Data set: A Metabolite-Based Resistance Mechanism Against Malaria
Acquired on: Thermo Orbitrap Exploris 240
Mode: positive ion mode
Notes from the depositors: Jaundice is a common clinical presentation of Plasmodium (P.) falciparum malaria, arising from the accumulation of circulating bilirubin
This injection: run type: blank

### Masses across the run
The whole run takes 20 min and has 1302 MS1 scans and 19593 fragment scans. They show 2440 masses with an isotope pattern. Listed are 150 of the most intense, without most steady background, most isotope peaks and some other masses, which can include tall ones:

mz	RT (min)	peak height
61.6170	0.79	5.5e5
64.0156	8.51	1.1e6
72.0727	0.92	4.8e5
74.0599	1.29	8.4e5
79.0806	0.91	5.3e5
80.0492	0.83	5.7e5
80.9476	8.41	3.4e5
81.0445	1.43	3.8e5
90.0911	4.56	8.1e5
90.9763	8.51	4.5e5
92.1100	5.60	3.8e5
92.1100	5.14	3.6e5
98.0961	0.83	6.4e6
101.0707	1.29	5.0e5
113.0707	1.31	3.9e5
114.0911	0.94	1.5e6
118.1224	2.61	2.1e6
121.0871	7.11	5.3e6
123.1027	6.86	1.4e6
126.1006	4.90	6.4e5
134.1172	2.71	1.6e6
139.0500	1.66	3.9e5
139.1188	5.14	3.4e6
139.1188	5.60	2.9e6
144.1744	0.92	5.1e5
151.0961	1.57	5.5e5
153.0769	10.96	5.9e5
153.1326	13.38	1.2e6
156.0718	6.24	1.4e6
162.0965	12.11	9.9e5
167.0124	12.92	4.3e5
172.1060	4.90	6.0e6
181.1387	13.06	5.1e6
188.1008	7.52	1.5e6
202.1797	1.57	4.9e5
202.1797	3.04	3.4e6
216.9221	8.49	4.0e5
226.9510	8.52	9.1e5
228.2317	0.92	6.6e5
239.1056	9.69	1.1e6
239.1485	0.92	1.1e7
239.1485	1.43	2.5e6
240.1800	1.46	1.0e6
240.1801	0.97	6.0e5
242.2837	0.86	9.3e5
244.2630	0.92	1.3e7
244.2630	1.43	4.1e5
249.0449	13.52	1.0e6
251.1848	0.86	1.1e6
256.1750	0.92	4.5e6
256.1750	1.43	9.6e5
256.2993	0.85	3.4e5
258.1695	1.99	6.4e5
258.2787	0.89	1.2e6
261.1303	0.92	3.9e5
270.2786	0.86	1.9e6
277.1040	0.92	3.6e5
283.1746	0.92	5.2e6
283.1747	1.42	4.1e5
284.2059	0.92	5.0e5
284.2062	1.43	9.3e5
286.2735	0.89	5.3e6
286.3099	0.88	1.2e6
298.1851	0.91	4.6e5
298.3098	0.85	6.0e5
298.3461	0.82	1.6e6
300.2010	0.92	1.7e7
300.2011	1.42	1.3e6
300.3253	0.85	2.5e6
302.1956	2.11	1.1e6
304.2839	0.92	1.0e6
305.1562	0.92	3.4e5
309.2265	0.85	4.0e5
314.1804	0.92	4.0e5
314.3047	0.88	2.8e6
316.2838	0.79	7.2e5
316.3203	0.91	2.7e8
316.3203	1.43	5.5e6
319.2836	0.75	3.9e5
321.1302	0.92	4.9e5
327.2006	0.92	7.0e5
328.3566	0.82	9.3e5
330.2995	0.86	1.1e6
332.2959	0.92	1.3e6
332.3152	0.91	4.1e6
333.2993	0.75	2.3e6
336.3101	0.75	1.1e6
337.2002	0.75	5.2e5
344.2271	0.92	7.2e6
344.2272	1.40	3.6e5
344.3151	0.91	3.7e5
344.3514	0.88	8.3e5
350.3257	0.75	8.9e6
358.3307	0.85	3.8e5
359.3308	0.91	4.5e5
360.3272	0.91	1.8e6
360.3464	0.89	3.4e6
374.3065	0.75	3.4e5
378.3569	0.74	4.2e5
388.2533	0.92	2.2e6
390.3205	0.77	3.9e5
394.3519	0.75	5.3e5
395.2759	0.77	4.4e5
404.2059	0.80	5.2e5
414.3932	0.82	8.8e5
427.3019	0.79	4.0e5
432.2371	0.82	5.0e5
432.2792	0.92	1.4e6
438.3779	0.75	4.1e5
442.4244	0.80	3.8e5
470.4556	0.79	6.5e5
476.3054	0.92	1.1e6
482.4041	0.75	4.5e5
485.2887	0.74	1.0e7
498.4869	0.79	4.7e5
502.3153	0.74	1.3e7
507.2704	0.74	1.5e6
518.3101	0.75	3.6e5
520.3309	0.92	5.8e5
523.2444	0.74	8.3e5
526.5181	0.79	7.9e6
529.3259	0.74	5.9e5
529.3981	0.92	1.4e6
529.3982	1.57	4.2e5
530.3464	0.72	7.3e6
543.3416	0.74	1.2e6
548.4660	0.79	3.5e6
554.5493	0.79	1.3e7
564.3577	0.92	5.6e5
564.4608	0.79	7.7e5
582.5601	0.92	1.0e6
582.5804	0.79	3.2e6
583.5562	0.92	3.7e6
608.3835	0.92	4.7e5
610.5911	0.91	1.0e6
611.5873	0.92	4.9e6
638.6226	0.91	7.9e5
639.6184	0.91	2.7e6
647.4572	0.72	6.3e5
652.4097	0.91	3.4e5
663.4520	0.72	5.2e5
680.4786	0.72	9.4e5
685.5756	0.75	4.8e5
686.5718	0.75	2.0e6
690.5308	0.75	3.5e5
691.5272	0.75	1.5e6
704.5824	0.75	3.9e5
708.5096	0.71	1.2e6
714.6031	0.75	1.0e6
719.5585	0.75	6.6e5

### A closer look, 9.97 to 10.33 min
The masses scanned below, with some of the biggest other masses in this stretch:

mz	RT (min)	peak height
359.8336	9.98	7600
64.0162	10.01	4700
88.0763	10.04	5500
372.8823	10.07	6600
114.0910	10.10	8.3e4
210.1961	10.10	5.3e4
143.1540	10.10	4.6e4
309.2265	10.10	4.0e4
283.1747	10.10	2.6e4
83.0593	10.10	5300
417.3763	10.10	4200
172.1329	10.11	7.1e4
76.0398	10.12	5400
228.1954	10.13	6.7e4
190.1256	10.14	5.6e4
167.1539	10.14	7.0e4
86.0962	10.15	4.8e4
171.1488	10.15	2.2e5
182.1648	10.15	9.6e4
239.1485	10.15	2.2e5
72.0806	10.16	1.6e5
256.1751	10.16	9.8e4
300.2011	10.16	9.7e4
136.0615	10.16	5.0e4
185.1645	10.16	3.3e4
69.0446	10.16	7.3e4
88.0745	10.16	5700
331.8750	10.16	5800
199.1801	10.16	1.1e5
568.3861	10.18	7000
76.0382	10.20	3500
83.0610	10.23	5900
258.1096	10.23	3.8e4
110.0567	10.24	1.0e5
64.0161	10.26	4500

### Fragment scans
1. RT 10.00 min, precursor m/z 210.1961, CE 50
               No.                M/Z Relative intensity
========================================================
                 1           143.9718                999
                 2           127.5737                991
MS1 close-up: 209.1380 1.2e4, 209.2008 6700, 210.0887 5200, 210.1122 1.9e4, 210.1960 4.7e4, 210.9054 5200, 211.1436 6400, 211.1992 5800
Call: Ion formula C12H24N3+; adduct and structure open. This scan alone may not settle the call. Much of the strong signal is not assigned to this ion.

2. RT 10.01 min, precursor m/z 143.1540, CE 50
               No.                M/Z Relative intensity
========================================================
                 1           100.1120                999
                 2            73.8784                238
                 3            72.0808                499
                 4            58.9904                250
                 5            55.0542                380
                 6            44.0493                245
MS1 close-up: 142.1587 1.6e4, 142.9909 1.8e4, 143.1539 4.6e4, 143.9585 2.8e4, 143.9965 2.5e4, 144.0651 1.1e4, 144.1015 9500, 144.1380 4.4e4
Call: Ion formula C8H19N2+; adduct and structure open.
Peak assignments: 44.0493: C2H6N+ (C6H13N lost) | 55.0542: C4H7+ (C4H12N2 lost) | 72.0808: C4H10N+ (C4H9N lost) | 100.1120: C6H14N+ (C2H5N lost)

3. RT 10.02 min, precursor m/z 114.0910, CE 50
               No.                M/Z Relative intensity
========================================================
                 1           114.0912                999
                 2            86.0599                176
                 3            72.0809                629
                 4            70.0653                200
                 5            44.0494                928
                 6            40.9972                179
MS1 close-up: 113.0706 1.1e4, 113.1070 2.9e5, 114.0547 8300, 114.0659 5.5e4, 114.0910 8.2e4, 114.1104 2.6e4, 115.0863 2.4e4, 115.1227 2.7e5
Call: Likely formula C6H11NO ([M+H]+, ion C6H12NO+). The spectrum may be mixed.
Peak assignments: 44.0494: C2H6N+ (C4H6O lost) | 70.0653: C4H8N+ (C2H4O lost) | 72.0809: C4H10N+ (C2H2O lost) | 86.0599: C4H8NO+ (C2H4 lost) | 114.0912: precursor

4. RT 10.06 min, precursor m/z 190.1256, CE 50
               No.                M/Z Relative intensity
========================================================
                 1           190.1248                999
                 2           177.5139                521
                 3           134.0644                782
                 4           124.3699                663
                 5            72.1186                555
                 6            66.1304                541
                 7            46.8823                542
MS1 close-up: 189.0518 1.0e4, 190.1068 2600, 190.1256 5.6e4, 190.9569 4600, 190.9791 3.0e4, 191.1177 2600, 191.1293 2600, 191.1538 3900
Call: Ion formula C9H20NOS+; adduct and structure open. This scan alone may not settle the call. Much of the strong signal is not assigned to this ion.

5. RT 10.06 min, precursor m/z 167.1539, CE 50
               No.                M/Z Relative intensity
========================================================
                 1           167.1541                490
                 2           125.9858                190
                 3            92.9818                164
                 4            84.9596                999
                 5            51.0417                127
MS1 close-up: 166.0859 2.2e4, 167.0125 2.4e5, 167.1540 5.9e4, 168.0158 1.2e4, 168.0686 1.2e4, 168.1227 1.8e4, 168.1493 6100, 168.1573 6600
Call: Ion formula probably C10H19N2+. This scan alone may not settle the call. Much of the strong signal is not assigned to this ion. The spectrum may be mixed.

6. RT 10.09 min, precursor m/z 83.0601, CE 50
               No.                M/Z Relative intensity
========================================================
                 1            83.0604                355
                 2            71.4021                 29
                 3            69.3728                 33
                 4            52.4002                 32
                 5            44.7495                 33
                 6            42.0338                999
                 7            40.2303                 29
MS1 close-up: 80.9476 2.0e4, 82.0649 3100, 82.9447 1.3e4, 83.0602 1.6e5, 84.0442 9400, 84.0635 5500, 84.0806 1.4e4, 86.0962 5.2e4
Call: Ion formula C4H7N2+; adduct and structure open. This scan alone may not settle the call.
Peak assignments: 42.0338: C2H4N+ (C2H3N lost) | 83.0604: precursor

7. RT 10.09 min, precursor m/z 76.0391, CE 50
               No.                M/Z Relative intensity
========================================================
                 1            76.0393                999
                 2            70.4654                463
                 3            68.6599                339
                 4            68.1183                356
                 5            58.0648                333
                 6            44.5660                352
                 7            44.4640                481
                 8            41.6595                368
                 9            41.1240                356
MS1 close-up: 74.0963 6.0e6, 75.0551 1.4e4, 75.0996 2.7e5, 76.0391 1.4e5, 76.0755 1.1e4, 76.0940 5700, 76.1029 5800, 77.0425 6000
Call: Ion formula probably C2H6NO2+. This scan alone may not settle the call. Much of the strong signal is not assigned to this ion.

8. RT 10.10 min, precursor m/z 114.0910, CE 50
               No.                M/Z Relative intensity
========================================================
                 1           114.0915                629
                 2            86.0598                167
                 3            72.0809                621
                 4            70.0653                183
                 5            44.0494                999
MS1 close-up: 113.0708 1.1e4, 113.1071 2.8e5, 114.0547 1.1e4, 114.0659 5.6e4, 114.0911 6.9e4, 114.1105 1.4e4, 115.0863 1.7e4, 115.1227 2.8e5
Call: Likely formula C6H11NO ([M+H]+, ion C6H12NO+). The spectrum may be mixed.
Peak assignments: 44.0494: C2H6N+ (C4H6O lost) | 70.0653: C4H8N+ (C2H4O lost) | 72.0809: C4H10N+ (C2H2O lost) | 86.0598: C4H8NO+ (C2H4 lost) | 114.0915: precursor

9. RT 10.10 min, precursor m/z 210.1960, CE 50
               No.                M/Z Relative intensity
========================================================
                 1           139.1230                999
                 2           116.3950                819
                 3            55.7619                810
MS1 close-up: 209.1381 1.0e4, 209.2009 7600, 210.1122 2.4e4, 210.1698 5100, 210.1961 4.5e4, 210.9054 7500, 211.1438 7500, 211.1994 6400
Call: Ion formula C12H24N3+; adduct and structure open. This scan alone may not settle the call. Much of the strong signal is not assigned to this ion.

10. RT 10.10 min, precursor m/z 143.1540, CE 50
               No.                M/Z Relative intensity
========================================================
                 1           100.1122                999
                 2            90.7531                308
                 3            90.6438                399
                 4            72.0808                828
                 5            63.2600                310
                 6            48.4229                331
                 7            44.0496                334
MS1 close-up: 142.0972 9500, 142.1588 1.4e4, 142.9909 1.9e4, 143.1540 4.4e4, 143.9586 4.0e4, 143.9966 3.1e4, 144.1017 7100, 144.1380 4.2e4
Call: Ion formula C8H19N2+; adduct and structure open.
Peak assignments: 44.0496: C2H6N+ (C6H13N lost) | 72.0808: C4H10N+ (C4H9N lost) | 100.1122: C6H14N+ (C2H5N lost)

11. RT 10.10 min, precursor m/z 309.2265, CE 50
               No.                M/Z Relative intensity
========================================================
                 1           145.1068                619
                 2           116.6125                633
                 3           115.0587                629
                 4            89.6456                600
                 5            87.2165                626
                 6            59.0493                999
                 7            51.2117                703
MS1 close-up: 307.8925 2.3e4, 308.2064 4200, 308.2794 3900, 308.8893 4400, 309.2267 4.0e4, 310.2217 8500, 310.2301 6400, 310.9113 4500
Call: Ion formula C15H33O6+; adduct and structure open. Much of the strong signal is not assigned to this ion.

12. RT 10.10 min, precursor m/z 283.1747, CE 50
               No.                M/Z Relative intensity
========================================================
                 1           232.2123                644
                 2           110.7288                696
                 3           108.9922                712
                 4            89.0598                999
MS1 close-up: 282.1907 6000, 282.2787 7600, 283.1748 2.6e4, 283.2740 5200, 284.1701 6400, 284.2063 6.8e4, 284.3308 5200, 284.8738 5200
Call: Ion formula probably C12H27O7+.

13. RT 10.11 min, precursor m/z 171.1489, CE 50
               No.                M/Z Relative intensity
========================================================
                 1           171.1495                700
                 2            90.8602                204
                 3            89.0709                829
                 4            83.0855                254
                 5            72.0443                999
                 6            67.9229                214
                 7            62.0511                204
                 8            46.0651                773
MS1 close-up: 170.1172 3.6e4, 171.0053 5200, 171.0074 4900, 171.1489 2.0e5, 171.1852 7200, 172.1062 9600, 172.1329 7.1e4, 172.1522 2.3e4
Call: Likely 3-Cyclohexyl-1,1-dimethylurea, CN(C)C(=O)NC1CCCCC1 (C9H18N2O, [M+H]+). Likely class: Organic carbonic acids and derivatives.
Structure candidates for C9H18N2O [M+H]+, most likely first: 3-Cyclohexyl-1,1-dimethylurea, CN(C)C(=O)NC1CCCCC1 0.89 | none of these 0.11
Peak assignments: 46.0651: C2H8N+ | 72.0443: C3H6NO+ (C6H13N lost) | 83.0855: C6H11+ (*C1CCCCC1) | 89.0709: C3H9N2O+ (C6H10 lost) | 171.1495: precursor

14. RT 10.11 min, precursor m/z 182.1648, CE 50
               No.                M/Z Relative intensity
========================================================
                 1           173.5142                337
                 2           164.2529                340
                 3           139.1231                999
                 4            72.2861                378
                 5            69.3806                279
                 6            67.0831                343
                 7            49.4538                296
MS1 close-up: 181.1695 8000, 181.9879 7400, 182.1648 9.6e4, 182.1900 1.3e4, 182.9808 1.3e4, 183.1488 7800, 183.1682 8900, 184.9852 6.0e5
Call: Ion formula C10H20N3+; adduct and structure open. This scan alone may not settle the call. Much of the strong signal is not assigned to this ion.

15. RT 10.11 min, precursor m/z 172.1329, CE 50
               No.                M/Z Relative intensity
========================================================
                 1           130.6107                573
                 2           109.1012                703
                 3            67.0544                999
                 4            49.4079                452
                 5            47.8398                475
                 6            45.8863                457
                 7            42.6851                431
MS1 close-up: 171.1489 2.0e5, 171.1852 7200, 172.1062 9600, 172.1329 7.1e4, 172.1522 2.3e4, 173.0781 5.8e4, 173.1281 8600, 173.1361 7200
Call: Ion formula C9H18NO2+; adduct and structure open. Much of the strong signal is not assigned to this ion.

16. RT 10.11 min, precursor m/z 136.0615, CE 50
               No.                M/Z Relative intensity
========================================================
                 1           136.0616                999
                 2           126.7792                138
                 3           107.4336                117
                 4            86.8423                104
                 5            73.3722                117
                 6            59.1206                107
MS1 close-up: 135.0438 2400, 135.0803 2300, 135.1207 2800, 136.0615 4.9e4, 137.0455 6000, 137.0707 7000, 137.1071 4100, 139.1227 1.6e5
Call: Ion formula C5H6N5+; adduct and structure open. This scan alone may not settle the call.

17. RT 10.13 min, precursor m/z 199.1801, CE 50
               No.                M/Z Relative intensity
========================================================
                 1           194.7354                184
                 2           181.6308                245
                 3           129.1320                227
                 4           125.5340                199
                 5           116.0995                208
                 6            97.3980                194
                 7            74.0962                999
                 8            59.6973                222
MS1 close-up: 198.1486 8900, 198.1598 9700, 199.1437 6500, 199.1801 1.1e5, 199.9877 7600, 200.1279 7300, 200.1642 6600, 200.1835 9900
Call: Likely formula C11H22N2O ([M+H]+, ion C11H23N2O+). Much of the strong signal is not assigned to this ion.

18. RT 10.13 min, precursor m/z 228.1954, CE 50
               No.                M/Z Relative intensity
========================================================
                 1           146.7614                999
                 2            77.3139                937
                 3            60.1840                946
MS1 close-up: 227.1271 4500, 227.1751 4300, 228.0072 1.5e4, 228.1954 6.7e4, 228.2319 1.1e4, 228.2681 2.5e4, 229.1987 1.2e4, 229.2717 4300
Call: Ion formula C13H26NO2+; adduct and structure open. This scan alone may not settle the call. Much of the strong signal is not assigned to this ion.

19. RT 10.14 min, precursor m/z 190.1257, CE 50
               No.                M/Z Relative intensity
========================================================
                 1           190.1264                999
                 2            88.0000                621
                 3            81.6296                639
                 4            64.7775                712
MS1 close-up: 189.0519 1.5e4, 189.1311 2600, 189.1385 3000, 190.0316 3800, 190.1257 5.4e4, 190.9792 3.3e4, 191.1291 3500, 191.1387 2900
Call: Ion formula C9H20NOS+; adduct and structure open. This scan alone may not settle the call. Much of the strong signal is not assigned to this ion.

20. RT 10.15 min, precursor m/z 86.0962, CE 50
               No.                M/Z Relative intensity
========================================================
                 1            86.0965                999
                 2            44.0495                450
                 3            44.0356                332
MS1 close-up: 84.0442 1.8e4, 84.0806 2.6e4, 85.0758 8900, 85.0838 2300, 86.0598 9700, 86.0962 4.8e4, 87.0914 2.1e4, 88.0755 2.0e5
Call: Ion formula C5H12N+; adduct and structure open.
Peak assignments: 44.0495: C2H6N+ (C3H6 lost) | 86.0965: precursor

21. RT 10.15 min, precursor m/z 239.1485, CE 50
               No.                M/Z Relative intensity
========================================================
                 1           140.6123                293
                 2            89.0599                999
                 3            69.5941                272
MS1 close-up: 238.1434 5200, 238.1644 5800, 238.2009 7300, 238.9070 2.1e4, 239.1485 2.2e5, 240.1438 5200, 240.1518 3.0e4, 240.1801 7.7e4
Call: Ion formula C10H23O6+; adduct and structure open. This scan alone may not settle the call.
Structure candidates for C10H22O6 [M+H]+, most likely first: pentaethylene glycol, OCCOCCOCCOCCOCCO 0.25 | none of these 0.75
Peak assignments: 89.0599: C4H9O2+

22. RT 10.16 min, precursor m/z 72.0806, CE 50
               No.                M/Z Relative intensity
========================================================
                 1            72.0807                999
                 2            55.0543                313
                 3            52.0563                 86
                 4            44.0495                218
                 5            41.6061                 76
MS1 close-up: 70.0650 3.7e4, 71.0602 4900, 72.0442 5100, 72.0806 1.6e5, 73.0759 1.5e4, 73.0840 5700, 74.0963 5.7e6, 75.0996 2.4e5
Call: Likely formula C4H9N ([M+H]+, ion C4H10N+).
Structure candidates for C4H9N [M+H]+, most likely first: Pyrrolidine, C1CCNC1 0.13 | none of these 0.87
Peak assignments: 44.0495: C2H6N+ (C2H4 lost) | 55.0543: C4H7+ (NH3 lost) | 72.0807: precursor

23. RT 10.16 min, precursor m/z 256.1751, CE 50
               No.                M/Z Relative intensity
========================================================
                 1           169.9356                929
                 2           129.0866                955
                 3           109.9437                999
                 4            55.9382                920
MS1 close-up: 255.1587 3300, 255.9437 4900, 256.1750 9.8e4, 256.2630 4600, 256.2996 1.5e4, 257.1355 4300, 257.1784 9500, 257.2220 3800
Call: Ion formula C10H26NO6+; adduct and structure open. Another ion of the same compound would help confirm this. Much of the strong signal is not assigned to this ion.

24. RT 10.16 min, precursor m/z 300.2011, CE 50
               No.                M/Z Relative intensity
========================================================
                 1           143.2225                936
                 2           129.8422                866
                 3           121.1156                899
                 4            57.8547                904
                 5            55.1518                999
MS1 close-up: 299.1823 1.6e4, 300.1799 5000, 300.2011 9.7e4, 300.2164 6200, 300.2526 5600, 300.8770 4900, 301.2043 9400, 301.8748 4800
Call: Ion formula probably C12H30NO7+. Another ion of the same compound would help confirm this. Much of the strong signal is not assigned to this ion.

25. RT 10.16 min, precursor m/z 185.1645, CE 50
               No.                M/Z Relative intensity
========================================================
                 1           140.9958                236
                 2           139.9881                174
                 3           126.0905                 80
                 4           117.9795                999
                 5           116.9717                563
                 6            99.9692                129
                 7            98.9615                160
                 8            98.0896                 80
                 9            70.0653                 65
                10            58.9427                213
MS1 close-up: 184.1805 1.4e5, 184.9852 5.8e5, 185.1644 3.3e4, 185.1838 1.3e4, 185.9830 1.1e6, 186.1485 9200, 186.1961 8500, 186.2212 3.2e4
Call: Ion formula C10H21N2O+; adduct and structure open. Another ion of the same compound would help confirm this. Much of the strong signal is not assigned to this ion. The spectrum may be mixed.

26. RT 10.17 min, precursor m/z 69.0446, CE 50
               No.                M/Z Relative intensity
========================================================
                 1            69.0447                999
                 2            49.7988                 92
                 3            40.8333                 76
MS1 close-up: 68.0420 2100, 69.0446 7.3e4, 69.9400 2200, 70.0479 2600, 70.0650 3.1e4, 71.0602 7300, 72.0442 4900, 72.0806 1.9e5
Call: Ion formula C3H5N2+; adduct and structure open. Another ion of the same compound would help confirm this.

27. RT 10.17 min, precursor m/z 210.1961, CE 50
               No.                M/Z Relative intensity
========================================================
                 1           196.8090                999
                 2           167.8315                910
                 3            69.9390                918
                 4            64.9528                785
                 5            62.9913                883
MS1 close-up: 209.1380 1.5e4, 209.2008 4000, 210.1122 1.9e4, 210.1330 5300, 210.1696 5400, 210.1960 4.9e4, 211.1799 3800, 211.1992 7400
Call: Ion formula probably C12H24N3+. This scan alone may not settle the call. Much of the strong signal is not assigned to this ion.

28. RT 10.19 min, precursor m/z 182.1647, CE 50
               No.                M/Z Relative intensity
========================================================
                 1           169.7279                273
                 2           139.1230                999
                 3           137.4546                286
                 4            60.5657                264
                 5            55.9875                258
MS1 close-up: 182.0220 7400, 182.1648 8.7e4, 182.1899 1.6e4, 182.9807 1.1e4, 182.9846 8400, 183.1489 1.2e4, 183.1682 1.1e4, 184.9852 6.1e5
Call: Ion formula C10H20N3+; adduct and structure open. This scan alone may not settle the call. Much of the strong signal is not assigned to this ion.

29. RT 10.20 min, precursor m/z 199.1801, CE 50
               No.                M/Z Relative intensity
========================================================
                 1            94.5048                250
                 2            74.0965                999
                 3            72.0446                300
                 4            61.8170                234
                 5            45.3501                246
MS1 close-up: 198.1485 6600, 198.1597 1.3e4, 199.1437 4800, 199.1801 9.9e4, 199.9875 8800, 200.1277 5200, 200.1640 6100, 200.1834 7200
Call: Likely formula C11H22N2O ([M+H]+, ion C11H23N2O+). This scan alone may not settle the call.
Structure candidates for C11H22N2O [M+H]+, most likely first: 3-cyclohexyl-1,1-diethylurea, CCN(CC)C(=O)NC1CCCCC1 0.18 | none of these 0.82
Peak assignments: 72.0446: C3H6NO+ | 74.0965: C4H12N+

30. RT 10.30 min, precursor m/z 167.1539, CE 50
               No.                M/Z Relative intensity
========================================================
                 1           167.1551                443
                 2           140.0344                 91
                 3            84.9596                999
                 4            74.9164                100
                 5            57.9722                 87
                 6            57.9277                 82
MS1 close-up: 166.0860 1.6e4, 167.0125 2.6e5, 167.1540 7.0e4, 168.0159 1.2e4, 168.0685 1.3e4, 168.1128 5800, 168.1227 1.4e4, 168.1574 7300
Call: Likely inorganic or metal-containing ion. This scan alone may not settle the call. The spectrum may be mixed.

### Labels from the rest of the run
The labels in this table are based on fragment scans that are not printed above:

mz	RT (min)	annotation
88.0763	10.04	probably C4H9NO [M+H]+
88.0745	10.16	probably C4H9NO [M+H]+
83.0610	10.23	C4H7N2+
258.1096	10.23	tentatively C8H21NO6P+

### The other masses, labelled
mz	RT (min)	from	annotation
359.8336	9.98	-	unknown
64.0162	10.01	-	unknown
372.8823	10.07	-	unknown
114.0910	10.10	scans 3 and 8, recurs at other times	probably C6H11NO [M+H]+ (the spectrum may be mixed) (perhaps background, or a peak's tail)
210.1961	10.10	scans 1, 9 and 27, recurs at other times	probably C12H24N3+ (the spectrum may be mixed) (perhaps background, or a peak's tail)
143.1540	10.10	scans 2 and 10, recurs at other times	C8H19N2+ (perhaps background, or a peak's tail)
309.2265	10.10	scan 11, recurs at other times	probably C15H33O6+ (the spectrum may be mixed) (perhaps background, or a peak's tail)
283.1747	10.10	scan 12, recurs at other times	tentatively C12H27O7+ (perhaps background, or a peak's tail)
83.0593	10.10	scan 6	probably C4H7N2+
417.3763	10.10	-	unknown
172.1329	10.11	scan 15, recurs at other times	probably C9H18NO2+ (the spectrum may be mixed) (perhaps background, or a peak's tail)
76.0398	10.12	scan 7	tentatively C2H6NO2+ (the spectrum may be mixed)
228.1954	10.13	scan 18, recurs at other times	probably C13H26NO2+ (the spectrum may be mixed) (perhaps background, or a peak's tail)
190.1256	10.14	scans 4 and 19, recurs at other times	probably C9H20NOS+ (the spectrum may be mixed) (perhaps background, or a peak's tail)
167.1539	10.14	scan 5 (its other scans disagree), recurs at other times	tentatively C10H19N2+ (the spectrum may be mixed) (perhaps background, or a peak's tail)
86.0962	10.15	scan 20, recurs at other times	C5H12N+ (perhaps background, or a peak's tail)
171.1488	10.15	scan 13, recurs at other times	likely 3-Cyclohexyl-1,1-dimethylurea, C9H18N2O [M+H]+ (perhaps background, or a peak's tail)
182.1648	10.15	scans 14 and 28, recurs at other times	probably C10H20N3+ (the spectrum may be mixed) (perhaps background, or a peak's tail)
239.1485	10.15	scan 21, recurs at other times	probably C10H23O6+ (perhaps background, or a peak's tail)
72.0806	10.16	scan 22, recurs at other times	probably C4H9N [M+H]+ (perhaps background, or a peak's tail)
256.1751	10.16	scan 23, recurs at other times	probably C10H26NO6+ (the spectrum may be mixed) (perhaps background, or a peak's tail)
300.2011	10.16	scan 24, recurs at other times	tentatively C12H30NO7+ (the spectrum may be mixed) (perhaps background, or a peak's tail)
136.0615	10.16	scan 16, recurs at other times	probably C5H6N5+ (perhaps background, or a peak's tail)
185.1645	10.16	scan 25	probably C10H21N2O+ (the spectrum may be mixed)
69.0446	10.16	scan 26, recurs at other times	probably C3H5N2+ (perhaps background, or a peak's tail)
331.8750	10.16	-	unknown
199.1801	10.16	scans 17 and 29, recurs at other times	probably C11H22N2O [M+H]+ (the spectrum may be mixed) (perhaps background, or a peak's tail)
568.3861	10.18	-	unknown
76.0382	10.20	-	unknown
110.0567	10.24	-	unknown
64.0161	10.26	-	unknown